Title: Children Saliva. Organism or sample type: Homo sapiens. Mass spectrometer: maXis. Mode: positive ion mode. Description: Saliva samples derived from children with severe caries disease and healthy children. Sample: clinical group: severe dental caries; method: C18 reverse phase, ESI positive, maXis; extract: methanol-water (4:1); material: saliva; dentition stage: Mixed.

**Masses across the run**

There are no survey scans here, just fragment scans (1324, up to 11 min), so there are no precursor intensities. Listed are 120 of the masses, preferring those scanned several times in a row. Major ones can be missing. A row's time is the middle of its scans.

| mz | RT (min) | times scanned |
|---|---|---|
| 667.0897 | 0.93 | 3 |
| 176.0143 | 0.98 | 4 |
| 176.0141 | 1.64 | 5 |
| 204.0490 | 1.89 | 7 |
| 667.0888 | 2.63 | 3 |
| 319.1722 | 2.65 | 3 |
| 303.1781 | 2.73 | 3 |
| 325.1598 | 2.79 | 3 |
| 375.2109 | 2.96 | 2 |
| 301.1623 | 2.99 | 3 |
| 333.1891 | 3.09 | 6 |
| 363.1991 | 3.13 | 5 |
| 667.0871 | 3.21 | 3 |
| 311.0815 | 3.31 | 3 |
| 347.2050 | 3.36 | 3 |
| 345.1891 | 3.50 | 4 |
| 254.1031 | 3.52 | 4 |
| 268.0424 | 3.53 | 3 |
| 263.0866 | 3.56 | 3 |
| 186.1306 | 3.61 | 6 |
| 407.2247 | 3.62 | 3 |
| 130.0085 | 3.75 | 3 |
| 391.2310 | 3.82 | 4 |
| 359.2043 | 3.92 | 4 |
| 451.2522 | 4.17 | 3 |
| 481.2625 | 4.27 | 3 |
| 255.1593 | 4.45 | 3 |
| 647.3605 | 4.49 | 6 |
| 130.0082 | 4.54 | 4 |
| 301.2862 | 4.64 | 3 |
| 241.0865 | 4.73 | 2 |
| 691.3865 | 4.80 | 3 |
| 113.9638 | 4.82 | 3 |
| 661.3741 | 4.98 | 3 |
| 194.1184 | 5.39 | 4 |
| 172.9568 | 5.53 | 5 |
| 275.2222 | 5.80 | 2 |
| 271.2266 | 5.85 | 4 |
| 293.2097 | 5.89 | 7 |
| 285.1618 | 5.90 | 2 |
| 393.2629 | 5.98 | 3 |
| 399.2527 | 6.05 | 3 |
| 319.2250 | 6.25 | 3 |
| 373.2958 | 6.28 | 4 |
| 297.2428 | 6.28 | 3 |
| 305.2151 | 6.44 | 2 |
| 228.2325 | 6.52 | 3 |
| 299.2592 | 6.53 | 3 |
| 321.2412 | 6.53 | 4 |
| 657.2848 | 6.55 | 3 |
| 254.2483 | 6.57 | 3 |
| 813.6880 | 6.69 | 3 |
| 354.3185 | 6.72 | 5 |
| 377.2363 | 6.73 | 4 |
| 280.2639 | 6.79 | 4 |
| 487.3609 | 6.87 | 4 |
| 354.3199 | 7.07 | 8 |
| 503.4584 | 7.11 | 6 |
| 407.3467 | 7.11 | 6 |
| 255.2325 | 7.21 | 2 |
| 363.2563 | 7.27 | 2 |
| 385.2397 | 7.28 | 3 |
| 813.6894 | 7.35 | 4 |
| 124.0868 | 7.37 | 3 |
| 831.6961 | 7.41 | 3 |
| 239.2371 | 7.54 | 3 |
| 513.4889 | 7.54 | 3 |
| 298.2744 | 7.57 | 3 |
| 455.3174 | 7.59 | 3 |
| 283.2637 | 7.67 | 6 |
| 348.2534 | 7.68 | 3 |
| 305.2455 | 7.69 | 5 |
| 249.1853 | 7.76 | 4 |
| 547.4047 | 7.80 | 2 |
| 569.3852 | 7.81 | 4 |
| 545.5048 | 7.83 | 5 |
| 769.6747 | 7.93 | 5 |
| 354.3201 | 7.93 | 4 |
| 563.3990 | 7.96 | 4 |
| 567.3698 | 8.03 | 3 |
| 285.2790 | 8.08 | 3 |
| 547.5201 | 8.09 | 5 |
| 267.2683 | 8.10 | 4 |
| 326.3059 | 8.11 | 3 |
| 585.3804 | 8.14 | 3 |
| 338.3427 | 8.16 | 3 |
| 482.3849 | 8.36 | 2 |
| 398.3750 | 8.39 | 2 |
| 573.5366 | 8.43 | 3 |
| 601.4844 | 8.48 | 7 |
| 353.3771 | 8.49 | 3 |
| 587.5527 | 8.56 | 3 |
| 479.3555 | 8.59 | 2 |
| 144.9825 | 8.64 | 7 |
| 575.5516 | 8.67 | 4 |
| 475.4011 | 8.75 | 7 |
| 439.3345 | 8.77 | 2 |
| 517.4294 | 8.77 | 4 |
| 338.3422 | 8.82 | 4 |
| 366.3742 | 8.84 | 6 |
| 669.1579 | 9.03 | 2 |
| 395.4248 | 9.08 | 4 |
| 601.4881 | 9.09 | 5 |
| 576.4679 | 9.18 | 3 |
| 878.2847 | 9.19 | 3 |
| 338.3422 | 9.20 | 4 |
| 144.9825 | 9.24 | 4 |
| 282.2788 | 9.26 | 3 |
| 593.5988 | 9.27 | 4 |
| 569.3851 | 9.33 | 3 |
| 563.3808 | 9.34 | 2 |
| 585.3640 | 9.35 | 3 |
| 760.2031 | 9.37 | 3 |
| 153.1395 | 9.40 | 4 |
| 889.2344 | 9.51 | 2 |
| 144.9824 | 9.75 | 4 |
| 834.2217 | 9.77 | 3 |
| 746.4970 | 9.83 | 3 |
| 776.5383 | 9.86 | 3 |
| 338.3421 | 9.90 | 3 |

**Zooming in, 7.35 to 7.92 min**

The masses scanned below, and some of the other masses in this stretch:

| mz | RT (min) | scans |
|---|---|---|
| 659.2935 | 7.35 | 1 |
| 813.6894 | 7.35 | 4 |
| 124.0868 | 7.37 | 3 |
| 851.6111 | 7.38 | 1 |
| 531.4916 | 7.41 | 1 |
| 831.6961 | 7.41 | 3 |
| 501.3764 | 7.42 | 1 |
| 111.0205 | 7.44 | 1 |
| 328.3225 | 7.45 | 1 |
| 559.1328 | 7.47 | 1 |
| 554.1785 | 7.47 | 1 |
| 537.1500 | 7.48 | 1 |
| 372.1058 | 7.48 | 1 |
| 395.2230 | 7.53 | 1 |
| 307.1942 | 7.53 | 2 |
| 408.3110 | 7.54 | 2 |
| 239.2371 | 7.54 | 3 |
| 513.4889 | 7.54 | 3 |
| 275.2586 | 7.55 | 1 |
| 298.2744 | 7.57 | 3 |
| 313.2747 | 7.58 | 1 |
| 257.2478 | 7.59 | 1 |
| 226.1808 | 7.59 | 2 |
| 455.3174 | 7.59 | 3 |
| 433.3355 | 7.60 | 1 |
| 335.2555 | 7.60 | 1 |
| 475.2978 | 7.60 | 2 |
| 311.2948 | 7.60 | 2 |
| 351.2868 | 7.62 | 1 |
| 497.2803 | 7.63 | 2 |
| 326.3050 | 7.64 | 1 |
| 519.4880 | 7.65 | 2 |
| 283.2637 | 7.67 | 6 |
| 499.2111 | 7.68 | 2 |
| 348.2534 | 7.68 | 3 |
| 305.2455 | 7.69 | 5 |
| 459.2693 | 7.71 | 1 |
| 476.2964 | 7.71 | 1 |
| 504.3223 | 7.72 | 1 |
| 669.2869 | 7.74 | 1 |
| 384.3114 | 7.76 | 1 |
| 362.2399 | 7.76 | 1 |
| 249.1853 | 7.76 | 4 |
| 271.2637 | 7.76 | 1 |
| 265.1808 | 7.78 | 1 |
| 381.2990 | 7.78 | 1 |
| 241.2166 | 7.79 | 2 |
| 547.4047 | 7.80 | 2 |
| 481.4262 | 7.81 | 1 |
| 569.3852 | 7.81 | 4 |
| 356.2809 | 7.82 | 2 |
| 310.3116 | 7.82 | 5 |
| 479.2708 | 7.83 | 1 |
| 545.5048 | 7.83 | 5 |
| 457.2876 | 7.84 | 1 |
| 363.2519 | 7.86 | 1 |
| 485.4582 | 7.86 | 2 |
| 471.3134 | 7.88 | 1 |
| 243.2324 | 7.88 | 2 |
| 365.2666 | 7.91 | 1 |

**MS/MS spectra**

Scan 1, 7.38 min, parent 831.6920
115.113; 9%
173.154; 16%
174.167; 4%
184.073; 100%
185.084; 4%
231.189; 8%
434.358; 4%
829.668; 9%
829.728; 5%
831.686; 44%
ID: Ion C47H96N2O7P+, likely [M+H]+ of C47H95N2O7P; structure open. This scan alone may not settle the call.
Peak formulas, by exact mass:
173.154 = C10H21O2+
184.073 = C5H15NO4P+
831.686 = C47H96N2O7P+ precursor

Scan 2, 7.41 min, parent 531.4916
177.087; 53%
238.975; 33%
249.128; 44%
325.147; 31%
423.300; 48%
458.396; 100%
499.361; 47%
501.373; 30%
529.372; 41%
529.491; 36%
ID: Tentative composition C34H63N2O2+. This scan alone may not settle the call.

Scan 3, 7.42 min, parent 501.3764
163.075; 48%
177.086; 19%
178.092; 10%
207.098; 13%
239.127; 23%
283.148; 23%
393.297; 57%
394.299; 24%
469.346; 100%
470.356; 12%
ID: Tentative composition C24H49N6O5+.
Peak formulas, by exact mass:
163.075 = C10H11O2+
177.086 = C6H13N2O4+
239.127 = C13H19O4+
393.297 = C22H39N3O3+•
469.346 = C23H45N6O4+ (CH4O lost)
470.356 = C23H46N6O4+•

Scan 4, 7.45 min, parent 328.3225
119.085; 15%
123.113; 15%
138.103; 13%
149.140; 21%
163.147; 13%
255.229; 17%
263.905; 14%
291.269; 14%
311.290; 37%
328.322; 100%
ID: Ion formula C20H42NO2+; adduct and structure open. This scan alone may not settle the call.

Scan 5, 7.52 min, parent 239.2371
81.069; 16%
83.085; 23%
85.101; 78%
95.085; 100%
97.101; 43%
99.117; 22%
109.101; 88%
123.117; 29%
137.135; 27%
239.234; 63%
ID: Ranked ion formulas (unconfirmed): C16H31O+ 0.88. Under C16H31O+: fragments: 123.117 C9H15+, 109.101 C8H13+, 99.117 C7H15+, 97.101 C7H13+, 95.085 C7H11+, 85.101 C6H13+, 83.085 C6H11+, 81.069 C6H9+.

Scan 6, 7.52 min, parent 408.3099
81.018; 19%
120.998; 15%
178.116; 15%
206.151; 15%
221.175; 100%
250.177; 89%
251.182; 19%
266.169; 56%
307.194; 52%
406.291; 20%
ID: Tentative composition C24H42NO4+. This scan alone may not settle the call. Much of the strong signal is not assigned to this ion.

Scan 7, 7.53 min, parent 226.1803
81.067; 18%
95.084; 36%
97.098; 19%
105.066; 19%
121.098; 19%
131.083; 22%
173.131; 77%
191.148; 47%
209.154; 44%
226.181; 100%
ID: Ion C13H24NO2+, likely [M+H]+ of C13H23NO2; structure open. Much of the strong signal is not assigned to this ion.

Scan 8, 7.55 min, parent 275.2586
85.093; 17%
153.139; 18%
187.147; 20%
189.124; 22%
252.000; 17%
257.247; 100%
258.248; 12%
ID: Tentative composition C16H35O3+. May be an in-source fragment.

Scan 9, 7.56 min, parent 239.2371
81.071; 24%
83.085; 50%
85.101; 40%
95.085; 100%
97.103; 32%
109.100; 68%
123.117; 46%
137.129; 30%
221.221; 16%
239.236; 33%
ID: Ion C16H31O+, likely [M+H-H2O]+ of C16H32O2; structure open. Class: Fatty Acyls. This scan alone may not settle the call.
Peak formulas, by exact mass:
83.085 = C6H11+ (C10H20O lost)
85.101 = C6H13+ (C10H18O lost)
95.085 = C7H11+ (C9H20O lost)
109.100 = C8H13+ (C8H18O lost)
123.117 = C9H15+ (C7H16O lost)
239.236 = C16H31O+ precursor
Ranked candidates for C16H32O2 [M+H-H2O]+:
Palmitic acid, CCCCCCCCCCCCCCCC(=O)O (0.42)
2,3-dimethyltetradecanoic acid, CCCCCCCCCCCC(C)C(C)C(=O)O (0.03)
none of these (0.55)

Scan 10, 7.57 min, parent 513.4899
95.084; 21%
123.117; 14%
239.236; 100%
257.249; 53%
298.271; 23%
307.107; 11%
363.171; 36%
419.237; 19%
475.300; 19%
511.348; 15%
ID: Appears at about the same time as scan 9, and the two masses fit one molecule, C16H32O2, as [M+H-H2O]+ there and [2M+H]+ here. So this ion is probably C32H65O4+.
Peak formulas, by exact mass:
123.117 = C9H15+
239.236 = C16H31O+
257.249 = C16H33O2+

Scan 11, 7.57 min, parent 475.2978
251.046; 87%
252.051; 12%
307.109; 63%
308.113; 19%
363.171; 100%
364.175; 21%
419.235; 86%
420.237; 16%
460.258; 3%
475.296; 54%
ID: Ion C28H44O4P+, likely [M+H]+ of C28H43O4P; structure open. Class: Organic phosphoric acids and derivatives.
Peak formulas, by exact mass:
251.046 = C12H12O4P+
307.109 = C16H20O4P+ (C12H24 lost)
363.171 = C20H28O4P+ (C8H16 lost)
419.235 = C24H36O4P+ (C4H8 lost)
475.296 = C28H44O4P+ precursor

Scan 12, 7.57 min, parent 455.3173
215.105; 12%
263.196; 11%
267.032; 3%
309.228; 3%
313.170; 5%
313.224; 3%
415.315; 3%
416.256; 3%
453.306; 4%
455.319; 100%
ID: Tentative composition C29H43O4+. This scan alone may not settle the call.

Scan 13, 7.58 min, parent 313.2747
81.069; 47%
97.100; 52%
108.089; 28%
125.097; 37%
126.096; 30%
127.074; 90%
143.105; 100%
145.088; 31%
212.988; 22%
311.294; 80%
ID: Tentative composition C19H37O3+. Much of the strong signal is not assigned to this ion.

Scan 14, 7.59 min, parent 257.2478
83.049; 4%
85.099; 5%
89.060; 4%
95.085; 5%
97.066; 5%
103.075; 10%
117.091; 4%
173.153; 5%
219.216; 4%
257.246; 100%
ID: Comes out with scan 9, and the two masses fit one molecule, C16H32O2, as [M+H-H2O]+ there and [M+H]+ here. So this ion is probably C16H33O2+.

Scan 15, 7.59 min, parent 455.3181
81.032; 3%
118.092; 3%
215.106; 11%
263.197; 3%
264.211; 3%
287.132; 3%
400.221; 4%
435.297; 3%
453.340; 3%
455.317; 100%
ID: Tentative composition C29H43O4+. This scan alone may not settle the call.

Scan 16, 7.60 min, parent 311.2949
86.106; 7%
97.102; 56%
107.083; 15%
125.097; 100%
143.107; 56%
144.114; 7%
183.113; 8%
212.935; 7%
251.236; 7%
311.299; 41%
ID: Ion C20H39O2+, likely [M+H]+ of C20H38O2; structure open.
Peak formulas, by exact mass:
97.102 = C7H13+
125.097 = C8H13O+ (C12H26O lost)
143.107 = C8H15O2+ (C12H24 lost)
251.236 = C17H31O+ (C3H8O lost)
Ranked candidates for C20H38O2 [M+H]+:
CCCCCCCCCCCCOC(=O)C1C(C)(C)C1(C)C (in silico) (0.07)
dodecyl 2-methylhept-2-enoate, CCCCC=C(C)C(=O)OCCCCCCCCCCCC (0.03)
none of these (0.90)

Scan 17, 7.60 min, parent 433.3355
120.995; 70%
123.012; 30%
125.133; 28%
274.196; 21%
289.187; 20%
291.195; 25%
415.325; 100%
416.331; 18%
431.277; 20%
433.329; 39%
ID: Ranked ion formulas (unconfirmed): C24H49O4S+ 0.42. Losses from the precursor: H2O to 415.325. Small ions: 125.133 C9H17+.

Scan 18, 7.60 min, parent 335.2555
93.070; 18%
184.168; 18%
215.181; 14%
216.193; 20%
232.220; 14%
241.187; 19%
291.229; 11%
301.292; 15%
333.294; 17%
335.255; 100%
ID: Tentative composition C19H36NaO3+. Another ion of the same compound would help confirm this.

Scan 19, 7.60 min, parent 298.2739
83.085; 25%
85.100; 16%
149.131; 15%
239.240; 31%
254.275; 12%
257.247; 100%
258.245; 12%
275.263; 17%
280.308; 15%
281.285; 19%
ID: Ion formula C18H36NO2+; adduct and structure open. This scan alone may not settle the call.
Peak formulas, by exact mass:
83.085 = C6H11+
85.100 = C6H13+
257.247 = C16H33O2+ (C2H3N lost)

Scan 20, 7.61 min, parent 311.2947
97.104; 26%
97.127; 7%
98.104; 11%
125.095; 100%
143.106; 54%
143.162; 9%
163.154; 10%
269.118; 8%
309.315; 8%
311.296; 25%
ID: Tentative composition C20H39O2+.
Peak formulas, by exact mass:
125.095 = C8H13O+ (C12H26O lost)
143.106 = C8H15O2+ (C12H24 lost)
311.296 = C20H39O2+ precursor
Ranked candidates for C20H38O2 [M+H]+:
CCCCCCCCCCCCOC(=O)C1C(C)(C)C1(C)C (in silico) (0.04)
dodecyl 2-methylhept-2-enoate, CCCCC=C(C)C(=O)OCCCCCCCCCCCC (0.03)
dodecyl 5-cyclopropylpentanoate, CCCCCCCCCCCCOC(=O)CCCCC1CC1 (0.03)
none of these (0.90)

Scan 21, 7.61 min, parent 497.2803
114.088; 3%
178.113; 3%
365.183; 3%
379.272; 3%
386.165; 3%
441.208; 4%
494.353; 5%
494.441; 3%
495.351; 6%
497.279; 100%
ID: Comes out with scan 11, and together they fit one molecule, C28H43O4P, as [M+H]+ there and [M+Na]+ here. So this ion is probably C28H43NaO4P+.

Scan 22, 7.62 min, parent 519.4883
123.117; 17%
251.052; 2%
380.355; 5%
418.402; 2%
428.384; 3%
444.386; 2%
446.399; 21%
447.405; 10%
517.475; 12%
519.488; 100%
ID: Ion C33H63N2O2+, likely [M+H]+ of C33H62N2O2; structure open.
Peak formulas, by exact mass:
123.117 = C9H15+
380.355 = C24H46NO2+ (C9H17N lost)
418.402 = C28H52NO+ (C5H11NO lost)
446.399 = C29H52NO2+ (C4H11N lost)
519.488 = C33H63N2O2+ precursor
Ranked candidates for C33H62N2O2 [M+H]+:
CCCCCCCCCCCCCCCCCCCCC1CC(=O)N(C2CC(C)(C)NC(C)(C)C2)C1=O (in silico) (0.19)
CCCCCCCCCCC1(CCCCCCCCCC)CC(=O)N(C2CC(C)(C)NC(C)(C)C2)C1=O (0.07)
none of these (0.74)

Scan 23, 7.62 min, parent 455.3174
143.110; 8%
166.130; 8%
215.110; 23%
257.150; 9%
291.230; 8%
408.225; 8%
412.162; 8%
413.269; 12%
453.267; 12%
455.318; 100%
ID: Tentative composition C29H43O4+. This scan alone may not settle the call.

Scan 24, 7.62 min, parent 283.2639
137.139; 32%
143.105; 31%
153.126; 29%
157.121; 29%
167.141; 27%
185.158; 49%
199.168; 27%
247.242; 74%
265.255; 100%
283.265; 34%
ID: Ion formula C18H35O2+; adduct and structure open.

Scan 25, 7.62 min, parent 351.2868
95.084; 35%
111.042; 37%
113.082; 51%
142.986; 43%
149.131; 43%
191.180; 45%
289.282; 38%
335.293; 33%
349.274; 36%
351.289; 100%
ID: Tentative composition C20H40NaO3+. Another ion of the same compound would help confirm this.

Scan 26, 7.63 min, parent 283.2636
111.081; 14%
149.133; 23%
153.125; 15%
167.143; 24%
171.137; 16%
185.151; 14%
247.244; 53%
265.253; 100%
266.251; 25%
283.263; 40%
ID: Ion formula C18H35O2+; adduct and structure open. This scan alone may not settle the call.
Peak formulas, by exact mass:
111.081 = C7H11O+ (C11H24O lost)
149.133 = C11H17+
167.143 = C11H19O+ (C7H16O lost)
171.137 = C10H19O2+ (C8H16 lost)
265.253 = C18H33O+ (H2O lost)
283.263 = C18H35O2+ precursor

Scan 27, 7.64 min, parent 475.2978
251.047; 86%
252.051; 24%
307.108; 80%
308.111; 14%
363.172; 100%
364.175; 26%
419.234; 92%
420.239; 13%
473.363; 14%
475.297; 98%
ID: Ion C28H44O4P+, likely [M+H]+ of C28H43O4P; structure open. Class: Organic phosphoric acids and derivatives.
Peak formulas, by exact mass:
251.047 = C12H12O4P+
307.108 = C16H20O4P+ (C12H24 lost)
363.172 = C20H28O4P+ (C8H16 lost)
419.234 = C24H36O4P+ (C4H8 lost)
475.297 = C28H44O4P+ precursor

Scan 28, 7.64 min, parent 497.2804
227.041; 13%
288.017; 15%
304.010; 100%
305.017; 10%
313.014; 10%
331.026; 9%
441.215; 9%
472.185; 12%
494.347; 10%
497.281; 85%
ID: Appears at about the same time as scan 11, and together they fit one molecule, C28H43O4P, as [M+H]+ there and [M+Na]+ here. The ion is then C28H43NaO4P+.

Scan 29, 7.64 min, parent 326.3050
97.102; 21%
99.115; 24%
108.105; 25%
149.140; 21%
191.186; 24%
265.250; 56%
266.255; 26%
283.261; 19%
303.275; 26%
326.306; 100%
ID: Ion formula C20H40NO2+; adduct and structure open.

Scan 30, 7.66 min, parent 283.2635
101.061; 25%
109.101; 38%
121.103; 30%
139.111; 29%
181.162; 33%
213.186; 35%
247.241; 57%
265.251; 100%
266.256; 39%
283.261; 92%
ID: Ion C18H35O2+, likely [M+H]+ of C18H34O2; structure open. Class: Fatty Acyls.
Peak formulas, by exact mass:
109.101 = C8H13+ (C10H22O2 lost)
139.111 = C9H15O+ (C9H20O lost)
213.186 = C13H25O2+ (C5H10 lost)
247.241 = C18H31+ (2 H2O lost)
265.251 = C18H33O+ (H2O lost)
283.261 = C18H35O2+ precursor

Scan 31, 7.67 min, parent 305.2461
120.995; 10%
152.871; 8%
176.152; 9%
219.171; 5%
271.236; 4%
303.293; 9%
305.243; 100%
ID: Comes out with scan 30, and together they fit one molecule, C18H34O2, as [M+H]+ there and [M+Na]+ here. The ion is then C18H34NaO2+.

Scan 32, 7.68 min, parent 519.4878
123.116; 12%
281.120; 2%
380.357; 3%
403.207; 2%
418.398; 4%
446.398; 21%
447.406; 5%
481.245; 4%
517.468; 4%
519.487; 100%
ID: Ion C33H63N2O2+, likely [M+H]+ of C33H62N2O2; structure open. This scan alone may not settle the call.
Peak formulas, by exact mass:
123.116 = C9H15+
446.398 = C29H52NO2+ (C4H11N lost)
447.406 = C29H53NO2+•
519.487 = C33H63N2O2+ precursor
Ranked candidates for C33H62N2O2 [M+H]+:
CCCCCCCCCCCCCCCCCCCCC1CC(=O)N(C2CC(C)(C)NC(C)(C)C2)C1=O (in silico) (0.13)
CCCCCCCCCCC1(CCCCCCCCCC)CC(=O)N(C2CC(C)(C)NC(C)(C)C2)C1=O (0.05)
none of these (0.82)

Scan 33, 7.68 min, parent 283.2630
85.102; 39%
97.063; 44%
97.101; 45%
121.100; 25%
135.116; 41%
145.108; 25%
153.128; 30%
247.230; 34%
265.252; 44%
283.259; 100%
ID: Losses from the precursor: H2O to 265.252. Small ions: 153.128 C10H17O+, 97.101 C7H13+, 85.102 C6H13+.

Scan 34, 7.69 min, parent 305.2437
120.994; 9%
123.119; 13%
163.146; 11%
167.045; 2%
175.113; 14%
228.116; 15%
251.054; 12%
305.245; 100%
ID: Comes out with scan 30, and together they fit one molecule, C18H34O2, as [M+H]+ there and [M+Na]+ here. The ion is then C18H34NaO2+.

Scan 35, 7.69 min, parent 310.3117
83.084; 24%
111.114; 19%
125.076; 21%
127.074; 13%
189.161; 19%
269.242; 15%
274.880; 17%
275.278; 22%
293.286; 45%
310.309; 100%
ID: Tentative composition C20H40NO+.

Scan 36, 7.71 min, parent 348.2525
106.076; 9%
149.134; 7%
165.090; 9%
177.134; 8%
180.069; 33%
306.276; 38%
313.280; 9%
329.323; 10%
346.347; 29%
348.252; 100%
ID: Tentative composition C21H34NO3+. This scan alone may not settle the call.

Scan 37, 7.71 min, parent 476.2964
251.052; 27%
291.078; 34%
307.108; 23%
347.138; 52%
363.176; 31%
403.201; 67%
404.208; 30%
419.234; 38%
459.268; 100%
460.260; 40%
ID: Losses from the precursor: NH3 to 459.268.

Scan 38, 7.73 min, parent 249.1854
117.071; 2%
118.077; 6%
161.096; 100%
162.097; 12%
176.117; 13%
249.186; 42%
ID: Ion C16H25O2+, likely [M+H]+ of C16H24O2; structure open.
Peak formulas, by exact mass:
161.096 = C11H13O+ (C5H12O lost)
249.186 = C16H25O2+ precursor

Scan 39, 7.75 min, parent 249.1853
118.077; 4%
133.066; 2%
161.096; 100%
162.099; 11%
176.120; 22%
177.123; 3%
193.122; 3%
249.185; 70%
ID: Ion C16H25O2+, likely [M+H]+ of C16H24O2; structure open.
Peak formulas, by exact mass:
161.096 = C11H13O+ (C5H12O lost)
176.120 = C12H16O+•
249.185 = C16H25O2+ precursor

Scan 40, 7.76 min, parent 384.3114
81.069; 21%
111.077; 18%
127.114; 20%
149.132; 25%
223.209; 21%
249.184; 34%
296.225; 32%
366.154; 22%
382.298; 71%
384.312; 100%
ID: Tentative composition C22H42NO4+. This scan alone may not settle the call. Much of the strong signal is not assigned to this ion.

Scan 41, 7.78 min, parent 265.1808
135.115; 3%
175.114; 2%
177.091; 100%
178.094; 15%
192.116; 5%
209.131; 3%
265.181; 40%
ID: Tentative composition C16H25O3+. This scan alone may not settle the call.
Peak formulas, by exact mass:
177.091 = C11H13O2+ (C5H12O lost)
265.181 = C16H25O3+ precursor

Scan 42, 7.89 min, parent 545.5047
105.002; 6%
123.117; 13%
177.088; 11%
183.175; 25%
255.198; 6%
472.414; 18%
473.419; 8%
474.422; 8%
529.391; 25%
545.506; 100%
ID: Small ions: 123.117 C9H15+.

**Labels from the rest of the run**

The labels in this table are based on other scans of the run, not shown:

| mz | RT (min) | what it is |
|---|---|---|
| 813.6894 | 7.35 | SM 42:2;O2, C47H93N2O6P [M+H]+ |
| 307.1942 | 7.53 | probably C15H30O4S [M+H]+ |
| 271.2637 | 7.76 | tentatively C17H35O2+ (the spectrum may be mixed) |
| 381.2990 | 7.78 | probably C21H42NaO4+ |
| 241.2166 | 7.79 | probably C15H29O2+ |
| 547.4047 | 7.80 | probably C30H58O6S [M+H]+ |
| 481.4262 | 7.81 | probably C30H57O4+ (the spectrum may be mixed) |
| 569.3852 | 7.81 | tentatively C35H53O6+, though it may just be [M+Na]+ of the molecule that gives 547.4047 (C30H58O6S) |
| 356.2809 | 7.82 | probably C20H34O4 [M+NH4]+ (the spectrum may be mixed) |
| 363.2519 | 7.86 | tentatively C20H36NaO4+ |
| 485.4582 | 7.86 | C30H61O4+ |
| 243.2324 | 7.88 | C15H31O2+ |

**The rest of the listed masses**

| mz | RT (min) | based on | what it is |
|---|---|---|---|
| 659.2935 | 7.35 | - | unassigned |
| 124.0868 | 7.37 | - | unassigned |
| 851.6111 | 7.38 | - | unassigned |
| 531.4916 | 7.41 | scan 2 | tentatively C34H63N2O2+ |
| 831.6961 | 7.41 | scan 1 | probably C47H95N2O7P [M+H]+ |
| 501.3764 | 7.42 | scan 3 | tentatively C24H49N6O5+ |
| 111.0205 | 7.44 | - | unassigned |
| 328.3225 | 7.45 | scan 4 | probably C20H42NO2+ |
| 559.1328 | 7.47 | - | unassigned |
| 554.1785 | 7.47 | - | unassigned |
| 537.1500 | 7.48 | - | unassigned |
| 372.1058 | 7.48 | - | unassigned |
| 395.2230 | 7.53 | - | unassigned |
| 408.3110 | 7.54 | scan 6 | tentatively C24H42NO4+ (the spectrum may be mixed) |
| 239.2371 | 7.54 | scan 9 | probably C16H32O2 [M+H-H2O]+ |
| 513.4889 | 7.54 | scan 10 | tentatively C32H65O4+ |
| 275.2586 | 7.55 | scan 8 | tentatively C16H35O3+ |
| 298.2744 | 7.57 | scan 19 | probably C18H36NO2+ |
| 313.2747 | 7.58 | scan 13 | tentatively C19H37O3+ (the spectrum may be mixed) |
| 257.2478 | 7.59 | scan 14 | probably C16H33O2+ |
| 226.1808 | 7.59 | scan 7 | probably C13H23NO2 [M+H]+ (the spectrum may be mixed) |
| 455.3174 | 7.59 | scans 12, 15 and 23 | tentatively C29H43O4+ |
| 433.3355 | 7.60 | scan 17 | unassigned |
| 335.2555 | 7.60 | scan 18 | tentatively C19H36NaO3+ |
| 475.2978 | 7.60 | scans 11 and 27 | probably C28H43O4P [M+H]+ |
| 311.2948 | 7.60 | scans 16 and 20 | probably C20H38O2 [M+H]+ |
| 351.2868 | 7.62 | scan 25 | tentatively C20H40NaO3+ |
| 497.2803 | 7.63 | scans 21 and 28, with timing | probably [M+Na]+ of the molecule that gives 475.2978 (C28H43O4P) |
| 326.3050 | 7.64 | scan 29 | probably C20H40NO2+ |
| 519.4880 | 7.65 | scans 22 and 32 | probably C33H62N2O2 [M+H]+ |
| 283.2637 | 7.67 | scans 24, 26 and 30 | probably C18H34O2 [M+H]+ |
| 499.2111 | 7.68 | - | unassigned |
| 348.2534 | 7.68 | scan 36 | tentatively C21H34NO3+ |
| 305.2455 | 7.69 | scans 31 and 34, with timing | probably [M+Na]+ of the molecule that gives 283.2637 (C18H34O2) |
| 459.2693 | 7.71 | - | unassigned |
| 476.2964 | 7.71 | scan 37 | unassigned |
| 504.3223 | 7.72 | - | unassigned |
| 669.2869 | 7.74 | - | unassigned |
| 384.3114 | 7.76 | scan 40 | tentatively C22H42NO4+ (the spectrum may be mixed) |
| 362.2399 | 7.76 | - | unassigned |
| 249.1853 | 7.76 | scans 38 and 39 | probably C16H24O2 [M+H]+ |
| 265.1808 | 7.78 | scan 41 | tentatively C16H25O3+ |
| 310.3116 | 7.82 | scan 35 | tentatively C20H40NO+ |
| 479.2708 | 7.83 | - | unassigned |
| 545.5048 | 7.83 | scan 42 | unassigned |
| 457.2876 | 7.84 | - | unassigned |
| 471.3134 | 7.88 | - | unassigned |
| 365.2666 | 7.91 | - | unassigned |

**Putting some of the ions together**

- At 7.60 min, 2 masses probably come from one molecule, C28H43O4P: 475.2978 [M+H]+ and 497.2803 [M+Na]+.
- At 7.67 min, 2 masses probably come from one molecule, C18H34O2: 283.2637 [M+H]+ and 305.2455 [M+Na]+.